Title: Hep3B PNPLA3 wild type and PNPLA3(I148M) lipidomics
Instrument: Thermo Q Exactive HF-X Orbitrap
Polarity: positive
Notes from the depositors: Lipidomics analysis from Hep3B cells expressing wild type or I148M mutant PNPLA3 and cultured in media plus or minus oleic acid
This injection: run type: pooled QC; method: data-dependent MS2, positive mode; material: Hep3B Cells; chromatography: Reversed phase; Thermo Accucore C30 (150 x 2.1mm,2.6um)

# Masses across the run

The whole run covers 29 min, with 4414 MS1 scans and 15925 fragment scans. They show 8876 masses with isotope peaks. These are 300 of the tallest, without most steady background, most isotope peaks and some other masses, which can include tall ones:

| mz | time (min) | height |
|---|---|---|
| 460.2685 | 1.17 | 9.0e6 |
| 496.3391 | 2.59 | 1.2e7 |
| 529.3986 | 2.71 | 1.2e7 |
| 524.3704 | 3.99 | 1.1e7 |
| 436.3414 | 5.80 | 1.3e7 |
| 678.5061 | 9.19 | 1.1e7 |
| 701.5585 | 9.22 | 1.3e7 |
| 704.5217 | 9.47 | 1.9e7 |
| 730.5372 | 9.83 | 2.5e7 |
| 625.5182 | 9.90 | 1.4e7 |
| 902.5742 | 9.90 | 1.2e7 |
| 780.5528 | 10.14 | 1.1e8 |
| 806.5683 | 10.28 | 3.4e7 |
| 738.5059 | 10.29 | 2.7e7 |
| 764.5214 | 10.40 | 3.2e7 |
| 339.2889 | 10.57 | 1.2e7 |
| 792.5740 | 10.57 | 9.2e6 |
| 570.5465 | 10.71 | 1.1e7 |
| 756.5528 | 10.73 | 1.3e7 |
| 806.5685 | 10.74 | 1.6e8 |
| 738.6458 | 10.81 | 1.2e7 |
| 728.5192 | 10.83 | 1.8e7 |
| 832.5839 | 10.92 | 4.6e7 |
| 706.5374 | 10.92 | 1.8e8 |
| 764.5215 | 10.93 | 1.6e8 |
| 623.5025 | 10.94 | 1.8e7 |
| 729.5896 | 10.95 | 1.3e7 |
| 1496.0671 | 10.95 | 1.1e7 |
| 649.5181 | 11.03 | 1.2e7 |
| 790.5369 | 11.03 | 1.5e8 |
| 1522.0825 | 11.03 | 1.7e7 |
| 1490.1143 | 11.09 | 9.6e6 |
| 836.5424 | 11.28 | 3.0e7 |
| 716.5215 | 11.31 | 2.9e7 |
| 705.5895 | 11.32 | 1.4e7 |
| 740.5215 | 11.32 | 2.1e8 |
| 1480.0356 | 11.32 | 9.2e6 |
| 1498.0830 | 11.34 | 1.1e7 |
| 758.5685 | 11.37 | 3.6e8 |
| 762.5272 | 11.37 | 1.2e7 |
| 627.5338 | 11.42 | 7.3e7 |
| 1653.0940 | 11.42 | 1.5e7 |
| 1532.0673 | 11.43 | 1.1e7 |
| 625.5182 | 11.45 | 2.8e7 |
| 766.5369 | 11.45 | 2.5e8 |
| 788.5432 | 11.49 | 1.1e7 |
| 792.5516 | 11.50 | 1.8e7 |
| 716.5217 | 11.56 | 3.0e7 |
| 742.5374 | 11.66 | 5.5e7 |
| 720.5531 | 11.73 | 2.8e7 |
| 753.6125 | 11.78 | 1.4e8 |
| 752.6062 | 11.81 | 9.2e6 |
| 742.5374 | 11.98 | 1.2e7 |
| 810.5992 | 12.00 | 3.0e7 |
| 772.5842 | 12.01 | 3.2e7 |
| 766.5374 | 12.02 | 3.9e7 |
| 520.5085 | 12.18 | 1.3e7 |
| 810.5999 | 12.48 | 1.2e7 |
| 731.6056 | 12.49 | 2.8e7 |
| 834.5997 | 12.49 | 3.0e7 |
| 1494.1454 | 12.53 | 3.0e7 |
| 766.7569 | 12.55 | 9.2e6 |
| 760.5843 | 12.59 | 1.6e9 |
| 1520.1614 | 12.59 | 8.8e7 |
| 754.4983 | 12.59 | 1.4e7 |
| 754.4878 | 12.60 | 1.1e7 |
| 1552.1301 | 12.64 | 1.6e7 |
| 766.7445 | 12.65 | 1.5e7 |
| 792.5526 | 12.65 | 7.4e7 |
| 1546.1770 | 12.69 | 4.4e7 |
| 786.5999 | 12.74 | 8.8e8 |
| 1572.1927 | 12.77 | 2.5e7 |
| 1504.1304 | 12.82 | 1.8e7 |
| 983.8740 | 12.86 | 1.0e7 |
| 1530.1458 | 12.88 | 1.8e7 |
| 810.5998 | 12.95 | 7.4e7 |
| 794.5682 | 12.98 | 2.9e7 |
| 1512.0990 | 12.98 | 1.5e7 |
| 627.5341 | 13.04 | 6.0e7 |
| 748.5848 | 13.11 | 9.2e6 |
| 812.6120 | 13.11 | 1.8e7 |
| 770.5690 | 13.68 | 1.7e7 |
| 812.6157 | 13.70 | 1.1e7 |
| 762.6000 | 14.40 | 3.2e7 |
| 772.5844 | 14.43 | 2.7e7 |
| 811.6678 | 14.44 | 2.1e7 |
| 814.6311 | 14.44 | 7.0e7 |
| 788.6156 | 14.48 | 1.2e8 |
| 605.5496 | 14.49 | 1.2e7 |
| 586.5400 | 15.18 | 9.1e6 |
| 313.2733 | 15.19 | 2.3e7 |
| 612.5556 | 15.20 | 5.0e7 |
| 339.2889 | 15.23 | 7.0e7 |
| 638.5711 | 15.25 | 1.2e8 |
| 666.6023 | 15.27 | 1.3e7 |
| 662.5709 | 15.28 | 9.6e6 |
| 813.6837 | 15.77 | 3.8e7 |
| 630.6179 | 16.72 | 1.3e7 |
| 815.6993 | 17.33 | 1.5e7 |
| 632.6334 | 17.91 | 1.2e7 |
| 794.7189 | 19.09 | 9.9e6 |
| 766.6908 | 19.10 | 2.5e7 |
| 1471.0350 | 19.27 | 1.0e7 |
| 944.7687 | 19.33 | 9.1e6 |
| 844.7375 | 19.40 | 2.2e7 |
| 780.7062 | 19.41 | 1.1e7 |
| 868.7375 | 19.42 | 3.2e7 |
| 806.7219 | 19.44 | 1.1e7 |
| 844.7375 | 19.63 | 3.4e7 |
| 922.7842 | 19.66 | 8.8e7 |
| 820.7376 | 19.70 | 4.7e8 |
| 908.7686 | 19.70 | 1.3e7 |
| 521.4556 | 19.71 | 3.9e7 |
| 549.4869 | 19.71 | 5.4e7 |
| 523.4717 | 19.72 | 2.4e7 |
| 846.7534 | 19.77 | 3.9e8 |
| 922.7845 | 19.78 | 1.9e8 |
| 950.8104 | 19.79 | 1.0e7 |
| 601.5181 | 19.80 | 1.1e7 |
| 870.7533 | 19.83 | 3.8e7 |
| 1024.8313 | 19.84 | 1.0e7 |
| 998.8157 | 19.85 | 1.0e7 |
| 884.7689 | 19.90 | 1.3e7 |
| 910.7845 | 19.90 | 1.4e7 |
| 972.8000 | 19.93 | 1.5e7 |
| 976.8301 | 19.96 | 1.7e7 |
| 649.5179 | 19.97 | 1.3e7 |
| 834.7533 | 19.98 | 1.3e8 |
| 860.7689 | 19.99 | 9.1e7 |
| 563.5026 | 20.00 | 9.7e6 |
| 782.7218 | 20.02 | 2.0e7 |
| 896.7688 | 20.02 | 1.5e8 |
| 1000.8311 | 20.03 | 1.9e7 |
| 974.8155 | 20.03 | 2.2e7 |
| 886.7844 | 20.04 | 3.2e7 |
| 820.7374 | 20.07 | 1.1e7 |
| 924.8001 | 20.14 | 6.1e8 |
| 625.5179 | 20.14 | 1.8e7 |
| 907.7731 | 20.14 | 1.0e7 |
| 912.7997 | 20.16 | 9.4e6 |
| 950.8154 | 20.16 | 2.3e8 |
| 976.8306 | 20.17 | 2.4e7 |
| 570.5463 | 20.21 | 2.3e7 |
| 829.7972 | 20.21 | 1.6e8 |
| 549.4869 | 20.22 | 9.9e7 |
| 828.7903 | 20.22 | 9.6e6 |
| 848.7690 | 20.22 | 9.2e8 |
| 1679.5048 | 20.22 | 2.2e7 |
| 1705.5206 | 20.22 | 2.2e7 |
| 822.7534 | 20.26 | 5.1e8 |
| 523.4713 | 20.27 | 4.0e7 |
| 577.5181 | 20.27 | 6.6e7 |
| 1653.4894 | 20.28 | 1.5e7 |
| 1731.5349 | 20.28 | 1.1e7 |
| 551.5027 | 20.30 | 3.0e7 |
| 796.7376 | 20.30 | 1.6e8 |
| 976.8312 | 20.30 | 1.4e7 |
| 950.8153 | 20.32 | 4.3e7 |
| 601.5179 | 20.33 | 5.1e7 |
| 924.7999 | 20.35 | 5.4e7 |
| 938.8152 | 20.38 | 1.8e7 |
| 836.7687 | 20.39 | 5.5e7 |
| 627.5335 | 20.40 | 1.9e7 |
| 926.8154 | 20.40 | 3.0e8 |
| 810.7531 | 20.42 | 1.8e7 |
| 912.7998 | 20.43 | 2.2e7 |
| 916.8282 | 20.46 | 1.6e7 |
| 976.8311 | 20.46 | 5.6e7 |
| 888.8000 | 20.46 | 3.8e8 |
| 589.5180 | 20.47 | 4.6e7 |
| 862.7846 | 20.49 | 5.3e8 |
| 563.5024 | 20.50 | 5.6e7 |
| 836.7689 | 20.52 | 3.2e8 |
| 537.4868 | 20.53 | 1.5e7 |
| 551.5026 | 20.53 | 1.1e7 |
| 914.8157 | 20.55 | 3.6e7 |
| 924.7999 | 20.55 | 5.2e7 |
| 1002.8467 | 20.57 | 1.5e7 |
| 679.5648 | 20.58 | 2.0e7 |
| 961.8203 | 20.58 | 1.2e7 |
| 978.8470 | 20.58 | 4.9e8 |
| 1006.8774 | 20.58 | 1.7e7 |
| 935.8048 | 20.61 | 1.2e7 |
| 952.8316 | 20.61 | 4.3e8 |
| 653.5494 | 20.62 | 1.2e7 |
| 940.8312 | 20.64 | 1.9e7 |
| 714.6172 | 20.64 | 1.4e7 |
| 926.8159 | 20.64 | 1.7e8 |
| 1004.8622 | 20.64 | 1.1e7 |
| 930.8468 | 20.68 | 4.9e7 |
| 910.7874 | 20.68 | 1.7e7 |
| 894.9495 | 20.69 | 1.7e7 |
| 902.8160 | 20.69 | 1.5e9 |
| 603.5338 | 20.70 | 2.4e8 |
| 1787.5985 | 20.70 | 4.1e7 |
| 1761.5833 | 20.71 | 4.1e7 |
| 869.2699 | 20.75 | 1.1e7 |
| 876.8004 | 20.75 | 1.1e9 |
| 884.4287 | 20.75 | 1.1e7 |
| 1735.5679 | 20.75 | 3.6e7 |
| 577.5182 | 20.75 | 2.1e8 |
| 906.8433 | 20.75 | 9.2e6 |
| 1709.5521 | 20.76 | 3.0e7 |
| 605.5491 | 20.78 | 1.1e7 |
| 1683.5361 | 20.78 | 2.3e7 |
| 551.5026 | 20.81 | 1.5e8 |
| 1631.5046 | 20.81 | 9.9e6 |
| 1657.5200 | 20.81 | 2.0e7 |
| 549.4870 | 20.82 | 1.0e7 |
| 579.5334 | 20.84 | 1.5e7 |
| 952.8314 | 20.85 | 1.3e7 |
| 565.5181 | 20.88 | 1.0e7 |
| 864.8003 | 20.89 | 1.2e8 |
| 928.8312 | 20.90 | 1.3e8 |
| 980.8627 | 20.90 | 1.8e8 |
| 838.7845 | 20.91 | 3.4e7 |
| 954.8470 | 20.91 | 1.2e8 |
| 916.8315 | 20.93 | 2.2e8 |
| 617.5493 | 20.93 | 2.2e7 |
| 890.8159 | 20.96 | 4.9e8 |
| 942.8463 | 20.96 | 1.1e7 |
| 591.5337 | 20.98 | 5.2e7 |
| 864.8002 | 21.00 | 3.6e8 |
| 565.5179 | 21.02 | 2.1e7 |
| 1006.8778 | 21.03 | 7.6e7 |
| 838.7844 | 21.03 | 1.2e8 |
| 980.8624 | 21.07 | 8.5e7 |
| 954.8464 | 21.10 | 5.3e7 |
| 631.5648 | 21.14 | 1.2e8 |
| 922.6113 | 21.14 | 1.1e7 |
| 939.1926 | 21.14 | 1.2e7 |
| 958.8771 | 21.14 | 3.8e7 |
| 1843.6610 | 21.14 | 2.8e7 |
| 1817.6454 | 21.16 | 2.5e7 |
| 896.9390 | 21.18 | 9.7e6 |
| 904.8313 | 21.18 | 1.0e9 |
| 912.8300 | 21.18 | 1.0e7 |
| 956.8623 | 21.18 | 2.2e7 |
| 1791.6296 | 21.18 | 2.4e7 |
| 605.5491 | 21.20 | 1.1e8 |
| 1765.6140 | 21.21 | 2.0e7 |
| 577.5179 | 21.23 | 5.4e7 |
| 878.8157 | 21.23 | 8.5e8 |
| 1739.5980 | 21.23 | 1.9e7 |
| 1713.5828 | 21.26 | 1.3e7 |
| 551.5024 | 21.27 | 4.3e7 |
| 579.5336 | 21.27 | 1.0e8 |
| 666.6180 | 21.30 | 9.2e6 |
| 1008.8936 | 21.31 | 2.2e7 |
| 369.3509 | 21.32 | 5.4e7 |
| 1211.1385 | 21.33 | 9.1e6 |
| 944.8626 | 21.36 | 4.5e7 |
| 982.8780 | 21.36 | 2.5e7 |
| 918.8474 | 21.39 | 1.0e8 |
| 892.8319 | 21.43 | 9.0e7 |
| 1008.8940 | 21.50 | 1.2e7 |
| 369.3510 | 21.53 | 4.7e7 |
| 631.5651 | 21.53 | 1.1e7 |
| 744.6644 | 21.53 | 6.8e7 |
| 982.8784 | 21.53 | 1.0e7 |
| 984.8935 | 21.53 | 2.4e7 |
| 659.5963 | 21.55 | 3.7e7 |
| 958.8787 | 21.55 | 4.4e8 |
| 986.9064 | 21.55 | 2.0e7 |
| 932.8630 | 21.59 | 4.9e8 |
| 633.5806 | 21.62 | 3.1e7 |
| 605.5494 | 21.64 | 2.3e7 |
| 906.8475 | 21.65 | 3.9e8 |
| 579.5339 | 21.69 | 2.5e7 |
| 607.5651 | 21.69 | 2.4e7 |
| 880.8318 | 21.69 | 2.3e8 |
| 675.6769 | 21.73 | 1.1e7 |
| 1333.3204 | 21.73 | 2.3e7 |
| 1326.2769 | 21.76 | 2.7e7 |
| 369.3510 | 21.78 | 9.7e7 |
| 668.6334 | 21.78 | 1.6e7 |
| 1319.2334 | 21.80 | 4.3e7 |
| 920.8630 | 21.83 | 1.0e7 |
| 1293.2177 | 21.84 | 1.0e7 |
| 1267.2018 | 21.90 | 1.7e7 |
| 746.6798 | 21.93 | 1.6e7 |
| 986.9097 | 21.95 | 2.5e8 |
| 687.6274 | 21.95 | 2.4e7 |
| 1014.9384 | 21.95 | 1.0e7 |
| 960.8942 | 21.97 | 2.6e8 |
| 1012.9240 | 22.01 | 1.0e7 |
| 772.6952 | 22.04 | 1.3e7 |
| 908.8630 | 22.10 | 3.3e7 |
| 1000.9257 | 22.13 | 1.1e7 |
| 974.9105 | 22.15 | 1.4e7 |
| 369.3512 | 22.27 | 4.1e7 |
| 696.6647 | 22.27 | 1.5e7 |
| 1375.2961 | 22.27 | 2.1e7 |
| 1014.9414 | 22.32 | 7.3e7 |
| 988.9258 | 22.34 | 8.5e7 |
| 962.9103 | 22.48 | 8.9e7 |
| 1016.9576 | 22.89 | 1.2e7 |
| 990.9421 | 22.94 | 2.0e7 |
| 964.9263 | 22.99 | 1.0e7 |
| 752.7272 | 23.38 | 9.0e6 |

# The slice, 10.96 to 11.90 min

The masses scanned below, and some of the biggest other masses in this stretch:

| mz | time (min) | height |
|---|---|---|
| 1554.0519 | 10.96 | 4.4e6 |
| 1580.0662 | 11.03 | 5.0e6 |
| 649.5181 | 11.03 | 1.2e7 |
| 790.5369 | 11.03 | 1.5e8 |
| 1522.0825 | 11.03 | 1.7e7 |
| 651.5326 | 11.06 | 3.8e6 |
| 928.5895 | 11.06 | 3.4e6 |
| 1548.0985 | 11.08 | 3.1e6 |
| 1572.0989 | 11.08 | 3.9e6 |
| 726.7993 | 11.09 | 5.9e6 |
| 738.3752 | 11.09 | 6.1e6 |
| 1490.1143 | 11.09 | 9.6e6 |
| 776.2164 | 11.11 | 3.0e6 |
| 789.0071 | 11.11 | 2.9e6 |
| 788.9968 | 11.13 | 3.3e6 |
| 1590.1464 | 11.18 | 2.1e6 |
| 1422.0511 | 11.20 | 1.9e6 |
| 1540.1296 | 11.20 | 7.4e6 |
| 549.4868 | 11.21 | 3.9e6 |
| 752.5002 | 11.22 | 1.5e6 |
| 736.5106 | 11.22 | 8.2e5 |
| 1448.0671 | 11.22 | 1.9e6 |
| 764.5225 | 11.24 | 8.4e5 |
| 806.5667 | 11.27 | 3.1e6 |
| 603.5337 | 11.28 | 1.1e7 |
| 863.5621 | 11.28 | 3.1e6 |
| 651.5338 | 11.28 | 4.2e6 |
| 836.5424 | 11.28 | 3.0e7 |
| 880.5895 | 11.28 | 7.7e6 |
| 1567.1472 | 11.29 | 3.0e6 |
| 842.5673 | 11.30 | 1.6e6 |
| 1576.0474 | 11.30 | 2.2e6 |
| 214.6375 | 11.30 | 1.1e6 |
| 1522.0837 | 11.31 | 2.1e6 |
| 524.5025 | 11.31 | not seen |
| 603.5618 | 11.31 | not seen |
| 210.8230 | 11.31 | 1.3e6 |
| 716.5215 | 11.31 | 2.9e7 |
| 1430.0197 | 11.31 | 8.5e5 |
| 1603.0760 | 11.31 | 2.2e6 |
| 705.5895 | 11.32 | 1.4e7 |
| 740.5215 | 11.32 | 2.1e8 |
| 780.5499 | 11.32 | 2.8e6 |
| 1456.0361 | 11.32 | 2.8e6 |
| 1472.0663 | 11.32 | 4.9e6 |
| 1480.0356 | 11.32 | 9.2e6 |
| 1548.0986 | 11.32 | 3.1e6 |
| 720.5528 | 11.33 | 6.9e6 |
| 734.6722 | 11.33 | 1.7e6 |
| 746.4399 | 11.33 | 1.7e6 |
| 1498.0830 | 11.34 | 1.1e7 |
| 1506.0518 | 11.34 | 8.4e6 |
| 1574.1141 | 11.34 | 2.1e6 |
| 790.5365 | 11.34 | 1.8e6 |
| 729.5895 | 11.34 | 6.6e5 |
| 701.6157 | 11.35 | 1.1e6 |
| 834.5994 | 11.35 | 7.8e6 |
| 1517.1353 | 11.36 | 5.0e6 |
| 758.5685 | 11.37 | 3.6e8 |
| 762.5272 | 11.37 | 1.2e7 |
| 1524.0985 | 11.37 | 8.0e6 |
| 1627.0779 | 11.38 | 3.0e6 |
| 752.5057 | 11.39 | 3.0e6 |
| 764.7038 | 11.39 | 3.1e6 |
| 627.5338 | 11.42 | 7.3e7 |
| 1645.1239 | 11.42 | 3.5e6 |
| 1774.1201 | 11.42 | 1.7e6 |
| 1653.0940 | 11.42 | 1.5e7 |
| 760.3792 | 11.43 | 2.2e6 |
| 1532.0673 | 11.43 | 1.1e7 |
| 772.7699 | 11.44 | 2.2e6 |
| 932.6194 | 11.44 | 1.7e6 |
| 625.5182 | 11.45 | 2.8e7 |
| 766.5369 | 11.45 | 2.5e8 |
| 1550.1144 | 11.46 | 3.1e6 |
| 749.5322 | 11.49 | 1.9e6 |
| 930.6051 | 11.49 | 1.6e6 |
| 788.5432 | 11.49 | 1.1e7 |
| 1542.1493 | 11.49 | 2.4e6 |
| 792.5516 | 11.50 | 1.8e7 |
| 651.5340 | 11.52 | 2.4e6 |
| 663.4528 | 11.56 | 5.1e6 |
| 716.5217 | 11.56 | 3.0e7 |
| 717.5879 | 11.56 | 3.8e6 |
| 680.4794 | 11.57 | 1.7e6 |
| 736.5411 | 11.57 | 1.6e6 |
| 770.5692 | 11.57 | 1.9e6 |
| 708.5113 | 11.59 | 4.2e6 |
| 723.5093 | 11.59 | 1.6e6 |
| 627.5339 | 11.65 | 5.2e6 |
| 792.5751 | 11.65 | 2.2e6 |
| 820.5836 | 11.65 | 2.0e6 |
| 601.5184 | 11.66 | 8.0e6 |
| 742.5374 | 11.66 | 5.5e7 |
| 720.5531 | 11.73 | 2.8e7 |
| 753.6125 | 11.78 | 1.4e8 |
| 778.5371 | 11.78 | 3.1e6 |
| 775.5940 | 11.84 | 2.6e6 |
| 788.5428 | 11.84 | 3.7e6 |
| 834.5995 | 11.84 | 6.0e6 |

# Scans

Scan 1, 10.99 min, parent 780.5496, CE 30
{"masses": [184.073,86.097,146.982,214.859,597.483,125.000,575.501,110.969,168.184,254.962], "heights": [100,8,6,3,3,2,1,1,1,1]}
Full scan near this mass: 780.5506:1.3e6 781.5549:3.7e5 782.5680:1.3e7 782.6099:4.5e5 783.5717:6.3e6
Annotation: C44H79NO8P+; most likely C44H78NO8P as [M+H]+. No structure assigned. (p = 0.99).
Annotated peaks: 184.073 C5H15NO4P+; 86.097 C5H12N+

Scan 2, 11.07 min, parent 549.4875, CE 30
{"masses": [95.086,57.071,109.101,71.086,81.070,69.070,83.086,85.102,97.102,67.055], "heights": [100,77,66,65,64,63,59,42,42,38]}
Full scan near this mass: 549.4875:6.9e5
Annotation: C35H65O4+; most likely C35H66O5 as [M+H-H2O]+. No structure assigned. (p = 0.97). Likely class: Glycerolipids.
Annotated peaks: 109.101 C8H13+; 97.102 C7H13+; 95.086 C7H11+; 85.102 C6H13+; 83.086 C6H11+; 81.070 C6H9+; 71.086 C5H11+; 69.070 C5H9+; 67.055 C5H7+; 57.071 C4H9+

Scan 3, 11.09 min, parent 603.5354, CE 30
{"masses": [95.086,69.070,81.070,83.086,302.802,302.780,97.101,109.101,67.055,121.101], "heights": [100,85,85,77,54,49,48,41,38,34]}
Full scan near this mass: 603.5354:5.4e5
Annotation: C39H71O4+; most likely C39H72O5 as [M+H-H2O]+. No structure assigned. (p = 0.92).
Annotated peaks: 121.101 C9H13+; 109.101 C8H13+; 97.101 C7H13+; 95.086 C7H11+; 83.086 C6H11+; 81.070 C6H9+; 69.070 C5H9+; 67.055 C5H7+

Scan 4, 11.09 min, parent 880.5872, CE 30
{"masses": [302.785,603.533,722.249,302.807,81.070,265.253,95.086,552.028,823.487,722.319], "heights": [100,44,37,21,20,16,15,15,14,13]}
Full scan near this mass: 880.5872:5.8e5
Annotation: Level 3: PI 36:2 | C45H83O13P | [M+NH4]+. Only the total of carbons and double bonds is known.
Annotated peaks: 265.253 C18H33O+; 95.086 C7H11+; 81.070 C6H9+

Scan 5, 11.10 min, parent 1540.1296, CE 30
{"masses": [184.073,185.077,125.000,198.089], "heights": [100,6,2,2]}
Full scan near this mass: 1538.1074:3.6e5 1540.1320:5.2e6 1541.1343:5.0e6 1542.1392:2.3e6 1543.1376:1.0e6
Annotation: Ion formula probably C86H161N2O16P2+.
Annotated peaks: 184.073 C5H15NO4P+

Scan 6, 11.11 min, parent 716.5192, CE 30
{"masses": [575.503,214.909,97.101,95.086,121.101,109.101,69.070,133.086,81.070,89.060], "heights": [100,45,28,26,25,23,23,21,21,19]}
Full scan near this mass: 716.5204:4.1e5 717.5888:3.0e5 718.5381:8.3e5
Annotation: Ion formula probably C39H75NO8P+. This scan alone may not settle the call. (p = 0.75).
Annotated peaks: 575.503 C37H67O4+; 121.101 C9H13+; 109.101 C8H13+; 97.101 C7H13+; 95.086 C7H11+; 81.070 C6H9+; 69.070 C5H9+

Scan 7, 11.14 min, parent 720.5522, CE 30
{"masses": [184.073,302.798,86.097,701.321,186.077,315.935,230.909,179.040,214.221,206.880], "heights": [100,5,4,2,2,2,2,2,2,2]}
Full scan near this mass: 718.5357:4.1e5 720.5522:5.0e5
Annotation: PC 31:0, C39H78NO8P, [M+H]+; phosphatidylcholine by its class-specific fragments.
Annotated peaks: 184.073 C5H15NO4P+; 86.097 C5H12N+

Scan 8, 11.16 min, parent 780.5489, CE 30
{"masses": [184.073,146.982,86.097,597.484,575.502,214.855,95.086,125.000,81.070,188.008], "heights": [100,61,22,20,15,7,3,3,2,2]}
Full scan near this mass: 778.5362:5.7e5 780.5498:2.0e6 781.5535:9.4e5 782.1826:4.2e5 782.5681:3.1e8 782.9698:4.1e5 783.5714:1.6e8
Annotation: Ion formula C42H80NNaO8P+; adduct and structure open. This scan alone may not settle the call. (p = 0.93).
Annotated peaks: 575.502 C35H68NaO4+; 146.982 C2H5NaO4P+; 86.097 C5H12N+

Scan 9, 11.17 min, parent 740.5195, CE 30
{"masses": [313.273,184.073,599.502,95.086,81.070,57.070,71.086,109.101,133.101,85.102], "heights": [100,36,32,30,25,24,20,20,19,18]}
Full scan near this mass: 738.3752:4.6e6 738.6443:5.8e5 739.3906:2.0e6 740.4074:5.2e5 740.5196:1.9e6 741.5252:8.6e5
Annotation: Ion formula C41H75NO8P+; adduct and structure open. (p = 1.00).
Annotated peaks: 184.073 C5H15NO4P+; 133.101 C10H13+; 109.101 C8H13+; 95.086 C7H11+; 85.102 C6H13+; 81.070 C6H9+; 71.086 C5H11+; 57.070 C4H9+

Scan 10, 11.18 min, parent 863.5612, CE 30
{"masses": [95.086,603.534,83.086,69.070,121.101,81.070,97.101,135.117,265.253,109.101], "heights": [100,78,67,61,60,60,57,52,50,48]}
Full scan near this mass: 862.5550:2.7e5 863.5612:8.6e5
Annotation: Elutes with scan 4, and together they fit one molecule, C45H83O13P, as [M+NH4]+ there and [M+H]+ here. Going by this scan only: No formula scored well. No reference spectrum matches.

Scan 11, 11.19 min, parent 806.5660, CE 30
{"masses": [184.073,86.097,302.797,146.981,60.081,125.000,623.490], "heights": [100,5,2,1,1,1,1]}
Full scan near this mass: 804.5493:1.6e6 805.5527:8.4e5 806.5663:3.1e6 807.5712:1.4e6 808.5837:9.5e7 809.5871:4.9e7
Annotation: Lipid: PC 38:6 (C46H80NO8P, [M+H]+).
Annotated peaks: 184.073 C5H15NO4P+; 86.097 C5H12N+

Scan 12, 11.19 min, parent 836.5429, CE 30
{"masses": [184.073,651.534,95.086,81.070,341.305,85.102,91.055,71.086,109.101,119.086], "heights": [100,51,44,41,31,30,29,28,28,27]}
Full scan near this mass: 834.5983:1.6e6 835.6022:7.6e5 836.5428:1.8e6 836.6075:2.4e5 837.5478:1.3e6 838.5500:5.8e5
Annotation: [M+H]+ of PS 40:6, C46H78NO10P (rule-based lipid annotation). Only the total of carbons and double bonds is known.
Annotated peaks: 341.305 C21H41O3+; 119.086 C9H11+; 109.101 C8H13+; 95.086 C7H11+; 91.055 C7H7+; 85.102 C6H13+; 81.070 C6H9+; 71.086 C5H11+

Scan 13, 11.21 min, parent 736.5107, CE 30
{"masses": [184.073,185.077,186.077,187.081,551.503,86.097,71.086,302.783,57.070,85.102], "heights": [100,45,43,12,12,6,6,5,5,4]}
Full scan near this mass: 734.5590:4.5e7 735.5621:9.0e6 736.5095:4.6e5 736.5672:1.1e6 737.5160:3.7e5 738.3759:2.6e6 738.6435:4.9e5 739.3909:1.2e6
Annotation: Tentatively the lipid PC 30:1;O2 (C38H74NO10P, [M+H]+). (p = 0.83) The spectrum may be mixed.
Annotated peaks: 186.077 C8H12NO4+; 184.073 C5H15NO4P+; 86.097 C5H12N+; 85.102 C6H13+; 71.086 C5H11+; 57.070 C4H9+

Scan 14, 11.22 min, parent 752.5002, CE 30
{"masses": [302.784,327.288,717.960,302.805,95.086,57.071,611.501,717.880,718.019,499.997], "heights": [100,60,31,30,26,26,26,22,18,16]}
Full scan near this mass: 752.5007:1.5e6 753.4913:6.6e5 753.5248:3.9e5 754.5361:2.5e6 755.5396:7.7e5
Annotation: No formula scored well. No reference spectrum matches.

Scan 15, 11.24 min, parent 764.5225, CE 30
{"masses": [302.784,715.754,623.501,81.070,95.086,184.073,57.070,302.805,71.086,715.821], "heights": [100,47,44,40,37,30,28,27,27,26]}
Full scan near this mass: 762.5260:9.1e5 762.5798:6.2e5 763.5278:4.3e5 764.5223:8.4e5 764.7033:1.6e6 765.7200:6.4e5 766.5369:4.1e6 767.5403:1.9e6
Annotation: Ion formula C43H75NO8P+; adduct and structure open. This scan alone may not settle the call. The spectrum may be mixed.

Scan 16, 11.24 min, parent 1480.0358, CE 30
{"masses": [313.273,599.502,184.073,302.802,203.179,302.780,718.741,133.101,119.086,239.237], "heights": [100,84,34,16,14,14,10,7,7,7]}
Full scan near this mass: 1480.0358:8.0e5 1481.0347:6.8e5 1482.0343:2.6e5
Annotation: Ion formula C82H149N2O16P2+; adduct and structure open. This ion alone may not settle the call.

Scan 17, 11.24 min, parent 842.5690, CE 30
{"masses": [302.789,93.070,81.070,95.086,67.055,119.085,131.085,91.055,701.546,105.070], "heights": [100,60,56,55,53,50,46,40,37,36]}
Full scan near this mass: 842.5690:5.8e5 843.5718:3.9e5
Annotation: No formula scored well. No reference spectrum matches.

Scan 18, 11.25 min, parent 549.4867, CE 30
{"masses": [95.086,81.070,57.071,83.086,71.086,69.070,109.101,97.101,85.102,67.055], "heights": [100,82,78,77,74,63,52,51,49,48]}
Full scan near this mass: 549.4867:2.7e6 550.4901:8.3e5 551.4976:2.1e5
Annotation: Ion formula C35H65O4+; adduct and structure open. (p = 1.00).
Annotated peaks: 109.101 C8H13+; 97.101 C7H13+; 95.086 C7H11+; 85.102 C6H13+; 83.086 C6H11+; 81.070 C6H9+; 71.086 C5H11+; 69.070 C5H9+; 67.055 C5H7+; 57.071 C4H9+

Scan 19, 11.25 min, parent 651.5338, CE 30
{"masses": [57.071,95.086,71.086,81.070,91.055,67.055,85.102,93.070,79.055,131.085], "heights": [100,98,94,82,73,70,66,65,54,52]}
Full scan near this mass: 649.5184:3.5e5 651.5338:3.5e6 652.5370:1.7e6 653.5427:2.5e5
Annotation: Ion formula probably C43H71O4+.
Annotated peaks: 131.085 C10H11+; 95.086 C7H11+; 93.070 C7H9+; 91.055 C7H7+; 85.102 C6H13+; 81.070 C6H9+; 79.055 C6H7+; 71.086 C5H11+; 67.055 C5H7+; 57.071 C4H9+

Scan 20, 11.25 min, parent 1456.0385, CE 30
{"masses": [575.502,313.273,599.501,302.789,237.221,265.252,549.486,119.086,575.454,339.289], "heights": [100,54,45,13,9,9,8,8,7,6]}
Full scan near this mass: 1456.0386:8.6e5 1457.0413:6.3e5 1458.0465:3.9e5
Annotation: No formula scored well. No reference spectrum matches.

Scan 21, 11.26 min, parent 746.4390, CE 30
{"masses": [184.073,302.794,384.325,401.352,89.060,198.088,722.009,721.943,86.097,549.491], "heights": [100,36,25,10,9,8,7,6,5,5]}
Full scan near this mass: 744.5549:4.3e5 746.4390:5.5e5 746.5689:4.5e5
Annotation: No formula scored well. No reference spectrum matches.

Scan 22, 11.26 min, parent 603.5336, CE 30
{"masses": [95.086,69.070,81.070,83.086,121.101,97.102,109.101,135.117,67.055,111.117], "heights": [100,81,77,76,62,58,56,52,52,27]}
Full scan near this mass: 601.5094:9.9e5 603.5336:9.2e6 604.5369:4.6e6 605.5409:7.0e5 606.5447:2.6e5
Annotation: Ion formula C39H71O4+; adduct and structure open. (p = 1.00).
Annotated peaks: 135.117 C10H15+; 121.101 C9H13+; 111.117 C8H15+; 109.101 C8H13+; 97.102 C7H13+; 95.086 C7H11+; 83.086 C6H11+; 81.070 C6H9+; 69.070 C5H9+; 67.055 C5H7+

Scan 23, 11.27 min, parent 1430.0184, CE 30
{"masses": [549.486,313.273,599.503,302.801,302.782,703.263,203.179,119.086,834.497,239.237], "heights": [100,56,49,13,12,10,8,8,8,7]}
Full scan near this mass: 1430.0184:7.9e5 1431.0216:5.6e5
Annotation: No formula scored well. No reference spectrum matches.

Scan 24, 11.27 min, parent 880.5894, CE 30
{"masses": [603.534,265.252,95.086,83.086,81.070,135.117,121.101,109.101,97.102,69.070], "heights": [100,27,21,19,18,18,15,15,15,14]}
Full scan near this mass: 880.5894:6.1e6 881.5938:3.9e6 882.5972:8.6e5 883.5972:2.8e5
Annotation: Level 3: PI 36:2 | C45H83O13P | [M+NH4]+.
Annotated peaks: 135.117 C10H15+; 121.101 C9H13+; 109.101 C8H13+; 97.102 C7H13+; 95.086 C7H11+; 83.086 C6H11+; 81.070 C6H9+; 69.070 C5H9+

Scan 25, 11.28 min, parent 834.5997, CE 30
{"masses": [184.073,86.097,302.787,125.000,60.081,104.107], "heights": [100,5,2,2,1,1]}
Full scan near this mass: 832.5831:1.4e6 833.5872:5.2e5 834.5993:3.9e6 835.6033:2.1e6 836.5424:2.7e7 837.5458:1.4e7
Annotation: Lipid: PC 40:6 (C48H84NO8P, [M+H]+). Sum composition; the individual chains are not resolved.
Annotated peaks: 184.073 C5H15NO4P+; 86.097 C5H12N+

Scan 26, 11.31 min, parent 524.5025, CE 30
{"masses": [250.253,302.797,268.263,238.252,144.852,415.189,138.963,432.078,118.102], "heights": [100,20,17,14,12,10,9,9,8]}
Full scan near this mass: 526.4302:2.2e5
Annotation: Ion formula probably C33H66NO3+. This ion alone may not settle the call. (p = 0.74).
Annotated peaks: 250.253 C17H32N+

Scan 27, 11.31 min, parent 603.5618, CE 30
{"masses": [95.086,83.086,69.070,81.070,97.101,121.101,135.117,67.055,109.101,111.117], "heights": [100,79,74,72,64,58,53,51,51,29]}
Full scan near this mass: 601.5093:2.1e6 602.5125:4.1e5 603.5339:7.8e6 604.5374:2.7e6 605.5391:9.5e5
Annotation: Formula candidates: C42H71N2+ 0.12. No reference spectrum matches.

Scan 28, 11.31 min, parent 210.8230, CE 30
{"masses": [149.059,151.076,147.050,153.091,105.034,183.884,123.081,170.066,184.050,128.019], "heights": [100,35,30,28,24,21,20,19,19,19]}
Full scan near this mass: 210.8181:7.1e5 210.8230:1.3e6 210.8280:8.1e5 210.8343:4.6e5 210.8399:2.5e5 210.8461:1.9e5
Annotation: No formula scored well. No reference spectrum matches. The spectrum may be mixed.

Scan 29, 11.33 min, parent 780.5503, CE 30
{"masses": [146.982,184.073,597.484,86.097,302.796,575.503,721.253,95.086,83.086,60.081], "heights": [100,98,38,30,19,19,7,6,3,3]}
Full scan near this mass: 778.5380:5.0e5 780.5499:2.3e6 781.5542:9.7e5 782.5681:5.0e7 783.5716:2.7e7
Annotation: Ion formula C42H80NNaO8P+; adduct and structure open. (p = 0.99).
Annotated peaks: 575.503 C35H68NaO4+; 146.982 C2H5NaO4P+; 95.086 C7H11+; 86.097 C5H12N+

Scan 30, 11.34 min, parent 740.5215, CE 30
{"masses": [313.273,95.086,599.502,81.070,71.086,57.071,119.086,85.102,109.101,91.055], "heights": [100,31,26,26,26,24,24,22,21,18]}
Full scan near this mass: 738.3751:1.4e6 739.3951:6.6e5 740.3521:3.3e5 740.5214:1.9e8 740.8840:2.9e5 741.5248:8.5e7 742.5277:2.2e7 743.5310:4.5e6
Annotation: Ion formula C41H75NO8P+; adduct and structure open. (p = 1.00).
Annotated peaks: 119.086 C9H11+; 109.101 C8H13+; 95.086 C7H11+; 91.055 C7H7+; 85.102 C6H13+; 81.070 C6H9+; 71.086 C5H11+; 57.071 C4H9+

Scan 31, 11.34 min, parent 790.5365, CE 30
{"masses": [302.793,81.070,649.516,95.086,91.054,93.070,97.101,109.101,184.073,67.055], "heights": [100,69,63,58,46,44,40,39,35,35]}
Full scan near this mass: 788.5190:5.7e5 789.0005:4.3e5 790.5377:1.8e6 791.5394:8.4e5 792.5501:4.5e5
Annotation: Ion formula C45H77NO8P+; adduct and structure open. (p = 1.00).
Annotated peaks: 109.101 C8H13+; 97.101 C7H13+; 95.086 C7H11+; 93.070 C7H9+; 91.054 C7H7+; 81.070 C6H9+; 67.055 C5H7+

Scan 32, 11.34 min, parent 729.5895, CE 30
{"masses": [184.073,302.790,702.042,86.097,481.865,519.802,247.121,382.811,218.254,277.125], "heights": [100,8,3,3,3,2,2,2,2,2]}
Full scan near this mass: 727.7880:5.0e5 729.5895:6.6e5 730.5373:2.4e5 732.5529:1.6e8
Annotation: Fragments are those of a sphingomyelin. Mass fits SM 36:2;O2, C41H81N2O6P, as [M+H]+.
Annotated peaks: 184.073 C5H15NO4P+

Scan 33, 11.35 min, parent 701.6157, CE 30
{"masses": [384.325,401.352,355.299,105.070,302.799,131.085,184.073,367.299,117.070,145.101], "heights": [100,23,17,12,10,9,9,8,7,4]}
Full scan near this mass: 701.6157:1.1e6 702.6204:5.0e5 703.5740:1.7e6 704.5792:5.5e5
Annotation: Ion formula probably C44H81N2O4+. (p = 0.67).
Structure candidates for C44H80N2O4 [M+H]+, most likely first: CCCCCCC(O)CCCCCCCCCCC(=O)NCc1cccc(CNC(=O)CCCCCCCCCCC(O)CCCCCC)c1: 49%; other: 51%
Annotated peaks: 145.101 C11H13+; 131.085 C10H11+; 117.070 C9H9+; 105.070 C8H9+

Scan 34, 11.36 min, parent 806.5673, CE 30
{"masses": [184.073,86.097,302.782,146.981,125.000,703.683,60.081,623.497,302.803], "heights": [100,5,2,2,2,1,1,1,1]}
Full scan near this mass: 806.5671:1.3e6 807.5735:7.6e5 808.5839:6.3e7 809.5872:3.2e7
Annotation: Lipid PC 38:6 (C46H80NO8P, [M+H]+); chains and positions are not fixed. (p = 0.96).
Annotated peaks: 184.073 C5H15NO4P+; 86.097 C5H12N+

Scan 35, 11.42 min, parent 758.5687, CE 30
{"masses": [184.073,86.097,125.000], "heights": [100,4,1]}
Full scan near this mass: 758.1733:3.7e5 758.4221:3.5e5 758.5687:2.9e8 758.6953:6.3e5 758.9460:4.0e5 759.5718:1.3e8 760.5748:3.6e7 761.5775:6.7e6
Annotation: Lipid PC 34:2 (C42H80NO8P, [M+H]+); chains and positions are not fixed. (p = 0.99).
Annotated peaks: 184.073 C5H15NO4P+

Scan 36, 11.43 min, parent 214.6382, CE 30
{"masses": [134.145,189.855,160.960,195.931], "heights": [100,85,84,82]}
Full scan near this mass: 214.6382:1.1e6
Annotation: Likely inorganic or metal-containing ion. (p = 0.65)

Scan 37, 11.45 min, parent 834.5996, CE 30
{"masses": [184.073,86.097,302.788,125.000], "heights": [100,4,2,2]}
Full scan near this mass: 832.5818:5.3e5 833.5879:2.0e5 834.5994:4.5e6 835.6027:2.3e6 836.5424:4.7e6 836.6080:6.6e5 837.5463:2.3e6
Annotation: C48H85NO8P+; most likely C48H84NO8P as [M+H]+. No structure assigned. (p = 1.00).
Annotated peaks: 184.073 C5H15NO4P+; 86.097 C5H12N+

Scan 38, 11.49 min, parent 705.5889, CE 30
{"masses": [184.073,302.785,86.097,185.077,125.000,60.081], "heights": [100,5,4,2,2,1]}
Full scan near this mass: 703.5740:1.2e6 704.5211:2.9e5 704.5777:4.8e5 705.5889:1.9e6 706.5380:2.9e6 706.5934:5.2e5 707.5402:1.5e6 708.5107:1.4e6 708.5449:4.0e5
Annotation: Level 3: SM 34:0;O2 | C39H81N2O6P | [M+H]+.
Annotated peaks: 184.073 C5H15NO4P+

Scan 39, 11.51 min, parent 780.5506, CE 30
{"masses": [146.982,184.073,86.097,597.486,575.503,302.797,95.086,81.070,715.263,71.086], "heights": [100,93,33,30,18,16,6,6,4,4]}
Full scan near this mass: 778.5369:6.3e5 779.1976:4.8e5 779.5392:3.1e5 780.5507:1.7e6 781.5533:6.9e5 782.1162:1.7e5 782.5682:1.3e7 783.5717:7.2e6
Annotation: Comes out with scan 35, and the two masses fit one molecule, C42H80NO8P, as [M+H]+ there and [M+Na]+ here. The ion is then C42H80NNaO8P+.
Annotated peaks: 146.982 C2H5NaO4P+; 95.086 C7H11+; 86.097 C5H12N+; 81.070 C6H9+; 71.086 C5H11+

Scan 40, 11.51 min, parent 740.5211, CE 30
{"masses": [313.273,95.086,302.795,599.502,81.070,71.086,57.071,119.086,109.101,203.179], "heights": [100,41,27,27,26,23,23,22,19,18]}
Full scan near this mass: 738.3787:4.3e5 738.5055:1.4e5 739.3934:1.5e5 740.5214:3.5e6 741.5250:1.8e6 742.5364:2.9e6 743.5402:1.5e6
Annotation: Ion formula C41H75NO8P+; adduct and structure open. (p = 1.00). Likely class: Glycerophospholipids.
Annotated peaks: 203.179 C15H23+; 119.086 C9H11+; 109.101 C8H13+; 95.086 C7H11+; 81.070 C6H9+; 71.086 C5H11+; 57.071 C4H9+

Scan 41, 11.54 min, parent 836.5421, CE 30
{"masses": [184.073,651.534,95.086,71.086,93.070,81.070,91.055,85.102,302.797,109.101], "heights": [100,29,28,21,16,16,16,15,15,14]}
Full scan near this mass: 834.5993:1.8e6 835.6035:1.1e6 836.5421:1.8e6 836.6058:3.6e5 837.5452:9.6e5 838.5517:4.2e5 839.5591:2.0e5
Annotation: Ion formula probably C46H79NO10P+. (p = 0.69).
Annotated peaks: 184.073 C5H15NO4P+; 109.101 C8H13+; 95.086 C7H11+; 93.070 C7H9+; 91.055 C7H7+; 85.102 C6H13+; 81.070 C6H9+; 71.086 C5H11+

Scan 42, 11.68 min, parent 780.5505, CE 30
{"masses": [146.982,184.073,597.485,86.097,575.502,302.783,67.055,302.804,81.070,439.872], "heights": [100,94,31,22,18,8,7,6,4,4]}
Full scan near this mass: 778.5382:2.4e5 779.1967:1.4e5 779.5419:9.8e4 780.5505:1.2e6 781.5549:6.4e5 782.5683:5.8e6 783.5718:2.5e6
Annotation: This mass peaks at the same time as that of scan 35, and together they fit one molecule, C42H80NO8P, as [M+H]+ there and [M+Na]+ here. That would make the ion C42H80NNaO8P+.
Annotated peaks: 575.502 C35H68NaO4+; 146.982 C2H5NaO4P+; 86.097 C5H12N+; 81.070 C6H9+; 67.055 C5H7+

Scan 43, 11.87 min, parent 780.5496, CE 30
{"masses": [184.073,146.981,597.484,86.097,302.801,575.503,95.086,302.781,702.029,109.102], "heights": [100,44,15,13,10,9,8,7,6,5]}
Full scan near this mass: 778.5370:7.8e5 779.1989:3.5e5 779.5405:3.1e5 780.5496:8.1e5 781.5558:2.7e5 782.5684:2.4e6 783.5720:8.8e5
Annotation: This mass peaks at the same time as that of scan 35, and together they fit one molecule, C42H80NO8P, as [M+H]+ there and [M+Na]+ here. So this ion is probably C42H80NNaO8P+.
Annotated peaks: 146.981 C2H5NaO4P+; 109.102 C8H13+; 95.086 C7H11+; 86.097 C5H12N+

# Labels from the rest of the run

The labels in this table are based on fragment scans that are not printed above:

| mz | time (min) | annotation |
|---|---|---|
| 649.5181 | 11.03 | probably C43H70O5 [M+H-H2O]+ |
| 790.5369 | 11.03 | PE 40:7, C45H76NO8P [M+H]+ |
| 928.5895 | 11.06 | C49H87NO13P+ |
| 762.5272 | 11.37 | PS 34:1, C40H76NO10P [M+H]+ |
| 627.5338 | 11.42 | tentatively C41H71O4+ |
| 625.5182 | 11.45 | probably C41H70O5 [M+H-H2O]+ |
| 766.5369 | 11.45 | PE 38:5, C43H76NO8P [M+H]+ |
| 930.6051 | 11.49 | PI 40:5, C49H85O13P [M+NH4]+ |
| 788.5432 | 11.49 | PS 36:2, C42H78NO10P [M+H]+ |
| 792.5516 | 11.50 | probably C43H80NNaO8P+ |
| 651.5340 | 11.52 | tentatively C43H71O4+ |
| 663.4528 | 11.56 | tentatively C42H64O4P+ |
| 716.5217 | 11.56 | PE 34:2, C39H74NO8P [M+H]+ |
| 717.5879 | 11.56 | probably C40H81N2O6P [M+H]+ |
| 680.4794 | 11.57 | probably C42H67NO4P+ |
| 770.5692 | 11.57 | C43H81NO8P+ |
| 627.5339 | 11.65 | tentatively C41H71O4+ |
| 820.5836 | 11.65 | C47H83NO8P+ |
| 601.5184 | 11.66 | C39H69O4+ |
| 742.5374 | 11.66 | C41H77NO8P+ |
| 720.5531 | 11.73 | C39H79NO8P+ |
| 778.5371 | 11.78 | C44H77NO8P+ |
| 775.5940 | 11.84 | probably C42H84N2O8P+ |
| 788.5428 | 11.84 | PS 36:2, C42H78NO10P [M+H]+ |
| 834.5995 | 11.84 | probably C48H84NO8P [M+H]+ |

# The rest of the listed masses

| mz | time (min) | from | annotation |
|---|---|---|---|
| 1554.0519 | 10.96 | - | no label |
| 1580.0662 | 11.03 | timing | probably [2M+H]+ of the molecule that gives 790.5369 (PE 40:7) |
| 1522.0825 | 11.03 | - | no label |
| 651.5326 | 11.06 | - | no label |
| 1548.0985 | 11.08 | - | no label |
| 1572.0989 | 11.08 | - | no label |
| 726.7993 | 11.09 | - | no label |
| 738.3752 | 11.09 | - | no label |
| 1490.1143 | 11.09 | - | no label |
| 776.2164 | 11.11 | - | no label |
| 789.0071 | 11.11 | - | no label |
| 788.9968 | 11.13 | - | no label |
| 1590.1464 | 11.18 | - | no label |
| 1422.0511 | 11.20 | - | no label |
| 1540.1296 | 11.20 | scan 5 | tentatively C86H161N2O16P2+ |
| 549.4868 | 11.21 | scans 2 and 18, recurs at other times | probably C35H66O5 [M+H-H2O]+ (perhaps background, or a peak's tail) |
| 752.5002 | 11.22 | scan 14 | no label |
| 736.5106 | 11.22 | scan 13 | tentatively PC 30:1;O2, C38H74NO10P [M+H]+ (the spectrum may be mixed) |
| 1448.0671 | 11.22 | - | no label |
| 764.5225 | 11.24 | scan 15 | probably C43H75NO8P+ (the spectrum may be mixed) |
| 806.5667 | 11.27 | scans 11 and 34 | PC 38:6, C46H80NO8P [M+H]+ |
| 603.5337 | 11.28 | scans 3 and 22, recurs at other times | probably C39H72O5 [M+H-H2O]+ (perhaps background, or a peak's tail) |
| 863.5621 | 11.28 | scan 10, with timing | probably [M+H]+ of the molecule that gives 880.5895 (PI 36:2) |
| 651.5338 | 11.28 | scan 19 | tentatively C43H71O4+ |
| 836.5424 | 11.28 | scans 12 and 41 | PS 40:6, C46H78NO10P [M+H]+ |
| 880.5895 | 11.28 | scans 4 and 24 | PI 36:2, C45H83O13P [M+NH4]+ |
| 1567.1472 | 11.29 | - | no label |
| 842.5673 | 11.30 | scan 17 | no label |
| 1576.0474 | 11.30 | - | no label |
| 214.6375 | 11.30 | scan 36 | probably an inorganic or metal-containing ion |
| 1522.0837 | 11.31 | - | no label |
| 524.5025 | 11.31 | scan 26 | tentatively C33H66NO3+ (not in the survey scan, so doubtful) |
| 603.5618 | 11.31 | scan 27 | no label |
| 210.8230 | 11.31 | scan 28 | no label |
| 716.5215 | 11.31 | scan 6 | tentatively C39H75NO8P+ |
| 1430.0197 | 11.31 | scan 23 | no label |
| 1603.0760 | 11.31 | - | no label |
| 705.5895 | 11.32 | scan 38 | SM 34:0;O2, C39H81N2O6P [M+H]+ |
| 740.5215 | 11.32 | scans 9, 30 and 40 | C41H75NO8P+ |
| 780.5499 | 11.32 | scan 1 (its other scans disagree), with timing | probably C44H78NO8P [M+H]+, though it may just be [M+Na]+ of the molecule that gives 758.5685 (PC 34:2) |
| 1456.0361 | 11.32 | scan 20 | no label |
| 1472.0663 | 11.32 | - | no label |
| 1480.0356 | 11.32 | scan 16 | probably C82H149N2O16P2+ |
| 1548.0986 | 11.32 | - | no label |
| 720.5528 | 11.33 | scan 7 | PC 31:0, C39H78NO8P [M+H]+ |
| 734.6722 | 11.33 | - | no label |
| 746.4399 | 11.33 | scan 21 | no label |
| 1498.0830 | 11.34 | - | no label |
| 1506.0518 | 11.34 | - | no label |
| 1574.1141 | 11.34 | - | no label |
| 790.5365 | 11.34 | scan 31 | C45H77NO8P+ |
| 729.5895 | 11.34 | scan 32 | SM 36:2;O2, C41H81N2O6P [M+H]+ |
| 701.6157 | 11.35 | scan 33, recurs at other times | tentatively C44H81N2O4+ (perhaps background, or a peak's tail) |
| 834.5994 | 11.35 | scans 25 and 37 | PC 40:6, C48H84NO8P [M+H]+ |
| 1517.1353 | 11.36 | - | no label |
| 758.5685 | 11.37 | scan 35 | PC 34:2, C42H80NO8P [M+H]+ |
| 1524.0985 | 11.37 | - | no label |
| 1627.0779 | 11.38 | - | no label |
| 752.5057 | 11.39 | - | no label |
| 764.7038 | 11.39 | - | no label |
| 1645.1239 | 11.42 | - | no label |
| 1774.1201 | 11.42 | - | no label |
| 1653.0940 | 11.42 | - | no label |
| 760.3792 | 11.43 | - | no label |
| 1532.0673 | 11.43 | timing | probably [2M+H]+ of the molecule that gives 766.5369 (PE 38:5) |
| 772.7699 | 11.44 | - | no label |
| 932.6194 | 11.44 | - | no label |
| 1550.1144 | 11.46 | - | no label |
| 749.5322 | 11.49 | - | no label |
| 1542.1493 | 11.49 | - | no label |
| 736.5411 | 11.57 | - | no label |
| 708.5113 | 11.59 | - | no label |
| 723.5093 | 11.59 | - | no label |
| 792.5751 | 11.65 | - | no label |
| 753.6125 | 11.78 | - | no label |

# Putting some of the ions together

- At 11.03 min, 2 masses probably come from one molecule, PE 40:7 (C45H76NO8P): 790.5369 [M+H]+ and 1580.0662 [2M+H]+.
- At 11.28 min, 2 masses probably come from one molecule, PI 36:2 (C45H83O13P): 880.5895 [M+NH4]+ and 863.5621 [M+H]+.
- At 11.45 min, 2 masses probably come from one molecule, PE 38:5 (C43H76NO8P): 766.5369 [M+H]+ and 1532.0673 [2M+H]+.